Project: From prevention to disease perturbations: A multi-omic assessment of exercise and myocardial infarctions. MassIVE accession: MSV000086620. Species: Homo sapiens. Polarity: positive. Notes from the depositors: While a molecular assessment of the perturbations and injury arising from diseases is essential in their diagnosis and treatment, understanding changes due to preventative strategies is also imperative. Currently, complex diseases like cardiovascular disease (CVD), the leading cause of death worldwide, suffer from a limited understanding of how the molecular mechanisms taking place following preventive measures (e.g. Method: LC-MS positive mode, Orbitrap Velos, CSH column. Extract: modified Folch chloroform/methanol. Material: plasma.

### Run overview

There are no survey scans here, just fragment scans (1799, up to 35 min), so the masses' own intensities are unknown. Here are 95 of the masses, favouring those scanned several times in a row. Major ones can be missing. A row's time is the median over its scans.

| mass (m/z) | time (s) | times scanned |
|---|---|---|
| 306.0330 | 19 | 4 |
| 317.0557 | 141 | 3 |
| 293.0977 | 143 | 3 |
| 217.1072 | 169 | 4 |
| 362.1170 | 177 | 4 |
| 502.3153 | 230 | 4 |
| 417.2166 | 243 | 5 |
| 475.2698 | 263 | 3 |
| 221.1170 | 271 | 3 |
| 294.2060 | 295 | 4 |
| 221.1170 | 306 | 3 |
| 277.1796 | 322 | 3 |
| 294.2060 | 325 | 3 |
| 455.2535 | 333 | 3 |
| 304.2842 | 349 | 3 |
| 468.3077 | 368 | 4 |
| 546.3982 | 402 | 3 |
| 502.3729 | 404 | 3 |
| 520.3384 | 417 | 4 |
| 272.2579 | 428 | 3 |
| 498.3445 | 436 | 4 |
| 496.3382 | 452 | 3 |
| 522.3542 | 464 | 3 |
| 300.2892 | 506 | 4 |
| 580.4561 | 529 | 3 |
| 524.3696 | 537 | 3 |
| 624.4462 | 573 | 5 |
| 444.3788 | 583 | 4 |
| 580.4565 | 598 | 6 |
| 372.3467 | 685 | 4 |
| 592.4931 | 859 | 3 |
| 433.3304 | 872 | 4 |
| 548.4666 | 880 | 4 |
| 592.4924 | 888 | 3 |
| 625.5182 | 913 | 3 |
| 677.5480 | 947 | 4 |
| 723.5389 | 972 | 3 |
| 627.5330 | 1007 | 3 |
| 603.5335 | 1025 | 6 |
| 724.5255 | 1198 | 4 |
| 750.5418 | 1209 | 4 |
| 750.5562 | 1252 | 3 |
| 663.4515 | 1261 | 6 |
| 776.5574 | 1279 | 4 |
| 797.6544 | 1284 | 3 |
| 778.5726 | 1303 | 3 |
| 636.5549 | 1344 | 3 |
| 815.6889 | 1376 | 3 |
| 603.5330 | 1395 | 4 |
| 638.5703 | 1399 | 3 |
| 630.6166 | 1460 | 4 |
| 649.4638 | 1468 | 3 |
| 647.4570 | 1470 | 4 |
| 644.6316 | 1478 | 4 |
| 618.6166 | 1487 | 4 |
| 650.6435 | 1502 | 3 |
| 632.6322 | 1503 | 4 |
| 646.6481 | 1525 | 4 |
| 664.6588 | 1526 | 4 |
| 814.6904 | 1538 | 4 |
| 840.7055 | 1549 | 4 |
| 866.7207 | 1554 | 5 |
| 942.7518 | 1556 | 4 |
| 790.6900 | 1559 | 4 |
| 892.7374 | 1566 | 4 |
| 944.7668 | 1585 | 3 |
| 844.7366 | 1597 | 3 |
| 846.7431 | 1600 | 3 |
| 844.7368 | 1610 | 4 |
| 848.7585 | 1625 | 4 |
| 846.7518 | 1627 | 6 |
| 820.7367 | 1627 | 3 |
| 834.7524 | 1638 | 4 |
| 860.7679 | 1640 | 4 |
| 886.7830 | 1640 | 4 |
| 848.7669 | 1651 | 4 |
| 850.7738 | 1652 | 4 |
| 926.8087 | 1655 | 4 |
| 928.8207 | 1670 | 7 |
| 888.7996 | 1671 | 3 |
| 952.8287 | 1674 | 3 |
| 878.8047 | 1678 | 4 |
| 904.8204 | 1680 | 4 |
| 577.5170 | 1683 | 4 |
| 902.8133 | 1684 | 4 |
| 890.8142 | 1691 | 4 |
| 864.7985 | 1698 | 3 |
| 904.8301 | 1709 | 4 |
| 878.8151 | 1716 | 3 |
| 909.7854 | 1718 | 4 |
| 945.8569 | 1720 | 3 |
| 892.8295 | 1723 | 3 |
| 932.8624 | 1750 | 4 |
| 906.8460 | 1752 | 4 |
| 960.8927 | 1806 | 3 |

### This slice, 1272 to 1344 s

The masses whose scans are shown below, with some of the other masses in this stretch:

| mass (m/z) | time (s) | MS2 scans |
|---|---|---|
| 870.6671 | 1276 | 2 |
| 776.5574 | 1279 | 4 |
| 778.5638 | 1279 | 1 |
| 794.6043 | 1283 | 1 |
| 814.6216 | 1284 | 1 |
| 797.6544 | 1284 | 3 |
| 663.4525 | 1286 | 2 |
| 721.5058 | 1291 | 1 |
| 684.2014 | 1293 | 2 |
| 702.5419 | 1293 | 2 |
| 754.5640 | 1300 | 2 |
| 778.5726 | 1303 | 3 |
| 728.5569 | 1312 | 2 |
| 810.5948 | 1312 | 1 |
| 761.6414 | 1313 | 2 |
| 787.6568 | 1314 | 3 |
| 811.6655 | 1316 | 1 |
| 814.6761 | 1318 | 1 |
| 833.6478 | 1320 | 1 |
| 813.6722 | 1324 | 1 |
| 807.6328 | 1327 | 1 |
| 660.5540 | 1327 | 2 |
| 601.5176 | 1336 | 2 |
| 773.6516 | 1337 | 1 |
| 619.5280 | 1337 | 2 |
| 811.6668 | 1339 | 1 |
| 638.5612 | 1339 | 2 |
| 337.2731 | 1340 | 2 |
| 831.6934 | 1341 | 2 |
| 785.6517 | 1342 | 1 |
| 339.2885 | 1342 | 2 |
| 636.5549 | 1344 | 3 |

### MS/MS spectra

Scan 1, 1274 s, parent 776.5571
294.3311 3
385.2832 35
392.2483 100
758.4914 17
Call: A weak lead: PE 40:5, C45H80NO8P, [M+H-H2O]+.

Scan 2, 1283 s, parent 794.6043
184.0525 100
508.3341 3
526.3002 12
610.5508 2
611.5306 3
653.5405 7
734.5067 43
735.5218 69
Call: Tentative composition C46H85NO7P+. This scan alone may not settle the call.

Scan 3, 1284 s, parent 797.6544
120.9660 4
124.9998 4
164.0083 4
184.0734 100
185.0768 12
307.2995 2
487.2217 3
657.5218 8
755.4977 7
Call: Tentative composition C46H90N2O6P+. This scan alone may not settle the call.
Peaks: 657.5218 C38H74O6P+; 184.0734 C5H15NO4P+; 124.9998 C2H6O4P+

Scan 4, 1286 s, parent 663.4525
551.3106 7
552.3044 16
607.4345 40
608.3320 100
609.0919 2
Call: Composition C42H64O4P+; not identified further. This scan alone may not settle the call. Some main peaks are unassigned, so the spectrum may be mixed.

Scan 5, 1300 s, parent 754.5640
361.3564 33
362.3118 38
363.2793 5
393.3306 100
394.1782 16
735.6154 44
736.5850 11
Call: Tentative composition C43H79NO7P+. What was isolated is the M+2 isotope of that ion.

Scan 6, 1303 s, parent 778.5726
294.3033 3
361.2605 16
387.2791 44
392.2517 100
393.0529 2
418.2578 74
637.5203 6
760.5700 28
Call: Composition C45H81NO7P+; not identified further. This scan alone may not settle the call.

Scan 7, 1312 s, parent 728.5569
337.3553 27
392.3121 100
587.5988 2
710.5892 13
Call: Tentative composition C41H79NO7P+.

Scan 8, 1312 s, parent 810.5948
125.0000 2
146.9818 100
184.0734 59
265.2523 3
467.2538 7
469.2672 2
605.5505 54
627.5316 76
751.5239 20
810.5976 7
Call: Composition C44H86NNaO8P+; not identified further. This scan alone may not settle the call.
Peaks: 810.5976 C44H86NNaO8P+ precursor; 751.5239 C41H77NaO8P+ (loss of C3H9N); 627.5316 C39H72NaO4+; 605.5505 C39H73O4+; 467.2538 C23H41NaO6P+; 146.9818 C2H5NaO4P+

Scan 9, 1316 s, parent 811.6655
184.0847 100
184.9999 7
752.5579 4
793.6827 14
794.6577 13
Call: A weak lead: SM 42:3;O2, C47H91N2O6P, [M+H]+. This scan alone may not settle the call.
Peaks: 184.9999 C7H6O4P+; 184.0847 C8H12N2O3+•

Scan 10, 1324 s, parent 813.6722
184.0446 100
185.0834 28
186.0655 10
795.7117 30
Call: Tentative composition C47H92N2O6P+. What was isolated is the M+2 isotope of that ion.

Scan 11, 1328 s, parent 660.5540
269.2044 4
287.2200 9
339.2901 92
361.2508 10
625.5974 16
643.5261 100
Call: Composition C41H74NO5+; not identified further. This scan alone may not settle the call.

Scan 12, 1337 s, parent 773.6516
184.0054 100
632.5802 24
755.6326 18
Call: Tentative composition C44H90N2O6P+. This scan alone may not settle the call. Some main peaks are unassigned, so the spectrum may be mixed.

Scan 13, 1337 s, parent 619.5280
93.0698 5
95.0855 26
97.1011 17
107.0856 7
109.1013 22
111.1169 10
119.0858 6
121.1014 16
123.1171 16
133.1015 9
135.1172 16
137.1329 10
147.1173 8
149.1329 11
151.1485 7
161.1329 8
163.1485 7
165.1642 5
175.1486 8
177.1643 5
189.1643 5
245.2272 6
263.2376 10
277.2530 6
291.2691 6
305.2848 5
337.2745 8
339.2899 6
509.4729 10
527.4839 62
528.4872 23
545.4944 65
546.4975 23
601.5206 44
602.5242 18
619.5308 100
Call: Tentative composition C39H71O5+.
Peaks: 619.5308 C39H71O5+ precursor; 601.5206 C39H69O4+ (loss of H2O); 545.4944 C36H65O3+ (loss of C3H6O2); 527.4839 C36H63O2+ (loss of C3H8O3); 509.4729 C36H61O+; 339.2899 C21H39O3+; 337.2745 C21H37O3+; 305.2848 C21H37O+; 291.2691 C20H35O+; 277.2530 C19H33O+; 263.2376 C18H31O+; 245.2272 C18H29+; 189.1643 C14H21+; 177.1643 C13H21+; 175.1486 C13H19+; 165.1642 C12H21+; 163.1485 C12H19+; 161.1329 C12H17+; 151.1485 C11H19+; 149.1329 C11H17+; 147.1173 C11H15+; 137.1329 C10H17+; 135.1172 C10H15+; 133.1015 C10H13+; 123.1171 C9H15+; 121.1014 C9H13+; 119.0858 C9H11+; 111.1169 C8H15+; 109.1013 C8H13+; 107.0856 C8H11+; 97.1011 C7H13+; 95.0855 C7H11+; 93.0698 C7H9+

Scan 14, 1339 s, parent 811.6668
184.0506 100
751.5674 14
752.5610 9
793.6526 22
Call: Tentative composition C47H92N2O6P+. This scan alone may not settle the call.

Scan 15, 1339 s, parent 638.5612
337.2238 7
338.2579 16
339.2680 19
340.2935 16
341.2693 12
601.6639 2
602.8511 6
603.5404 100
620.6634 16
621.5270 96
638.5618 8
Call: Tentative composition C39H74NO5+. What was isolated is the M+2 isotope of that ion.

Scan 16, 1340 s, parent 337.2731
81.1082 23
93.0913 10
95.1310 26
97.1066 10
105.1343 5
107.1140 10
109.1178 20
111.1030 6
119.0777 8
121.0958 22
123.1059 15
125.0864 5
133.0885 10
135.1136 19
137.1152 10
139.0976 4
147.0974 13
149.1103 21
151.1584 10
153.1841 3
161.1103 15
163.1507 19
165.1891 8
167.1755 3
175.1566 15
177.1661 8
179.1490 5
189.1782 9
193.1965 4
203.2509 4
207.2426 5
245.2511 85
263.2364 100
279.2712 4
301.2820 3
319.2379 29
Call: Composition C21H37O3+; not identified further. Some main peaks are unassigned, so the spectrum may be mixed.

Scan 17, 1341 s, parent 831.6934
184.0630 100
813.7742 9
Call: Ion C47H96N2O7P+, likely [M+H]+ of C47H95N2O7P; structure open. This scan alone may not settle the call.
Peaks: 184.0630 C11H8N2O+•

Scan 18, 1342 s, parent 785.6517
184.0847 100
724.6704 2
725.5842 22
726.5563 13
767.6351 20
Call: Tentative composition C45H90N2O6P+.
Peaks: 725.5842 C43H82O6P+ (loss of C2H8N2); 184.0847 C8H12N2O3+•

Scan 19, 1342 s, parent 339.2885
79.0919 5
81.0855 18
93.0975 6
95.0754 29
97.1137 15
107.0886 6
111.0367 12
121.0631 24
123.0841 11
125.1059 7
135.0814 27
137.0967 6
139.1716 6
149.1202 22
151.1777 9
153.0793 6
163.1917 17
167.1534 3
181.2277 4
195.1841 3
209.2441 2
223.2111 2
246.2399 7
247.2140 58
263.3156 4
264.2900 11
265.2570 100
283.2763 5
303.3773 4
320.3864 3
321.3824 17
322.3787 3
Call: Composition C21H39O3+; not identified further. This scan alone may not settle the call. Some main peaks are unassigned, so the spectrum may be mixed.

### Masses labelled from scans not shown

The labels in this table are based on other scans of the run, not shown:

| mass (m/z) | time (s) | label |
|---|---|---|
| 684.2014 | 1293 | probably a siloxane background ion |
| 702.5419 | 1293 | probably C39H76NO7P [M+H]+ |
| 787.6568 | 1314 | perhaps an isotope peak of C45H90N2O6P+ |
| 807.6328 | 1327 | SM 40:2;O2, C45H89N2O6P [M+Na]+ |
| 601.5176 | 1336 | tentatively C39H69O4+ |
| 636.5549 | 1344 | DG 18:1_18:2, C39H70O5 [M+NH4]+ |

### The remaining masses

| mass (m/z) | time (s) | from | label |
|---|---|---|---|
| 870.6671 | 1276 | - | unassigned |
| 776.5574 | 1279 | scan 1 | tentatively PE 40:5, C45H80NO8P [M+H-H2O]+ |
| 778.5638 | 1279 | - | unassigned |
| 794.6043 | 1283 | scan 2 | tentatively C46H85NO7P+ |
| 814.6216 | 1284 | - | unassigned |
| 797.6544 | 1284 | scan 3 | tentatively C46H90N2O6P+ |
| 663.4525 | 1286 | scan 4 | probably C42H64O4P+ (the spectrum may be mixed) |
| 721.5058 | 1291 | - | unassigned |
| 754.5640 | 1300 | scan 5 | perhaps an isotope peak of C43H79NO7P+ |
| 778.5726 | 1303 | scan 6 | probably C45H81NO7P+ |
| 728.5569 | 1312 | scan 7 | tentatively C41H79NO7P+ |
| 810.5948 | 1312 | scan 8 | probably C44H86NNaO8P+ |
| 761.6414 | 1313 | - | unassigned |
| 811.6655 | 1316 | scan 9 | tentatively SM 42:3;O2, C47H91N2O6P [M+H]+ |
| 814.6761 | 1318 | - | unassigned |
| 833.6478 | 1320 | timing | probably [M+Na]+ of the molecule that gives 811.6655 (tentatively SM 42:3;O2) |
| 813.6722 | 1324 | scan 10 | perhaps an isotope peak of C47H92N2O6P+ |
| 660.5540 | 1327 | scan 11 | probably C41H74NO5+ |
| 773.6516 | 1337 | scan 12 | tentatively C44H90N2O6P+ (the spectrum may be mixed) |
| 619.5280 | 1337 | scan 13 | tentatively C39H71O5+ |
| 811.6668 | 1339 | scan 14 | tentatively C47H92N2O6P+ |
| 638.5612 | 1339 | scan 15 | perhaps an isotope peak of C39H74NO5+ |
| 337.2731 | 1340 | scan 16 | probably C21H37O3+ (the spectrum may be mixed) |
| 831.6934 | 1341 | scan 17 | probably C47H95N2O7P [M+H]+ |
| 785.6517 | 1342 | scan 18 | tentatively C45H90N2O6P+ |
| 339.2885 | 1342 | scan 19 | probably C21H39O3+ (the spectrum may be mixed) |

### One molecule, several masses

- At 1316 s, 2 masses probably come from one molecule, tentatively SM 42:3;O2 (C47H91N2O6P): 811.6655 [M+H]+ and 833.6478 [M+Na]+.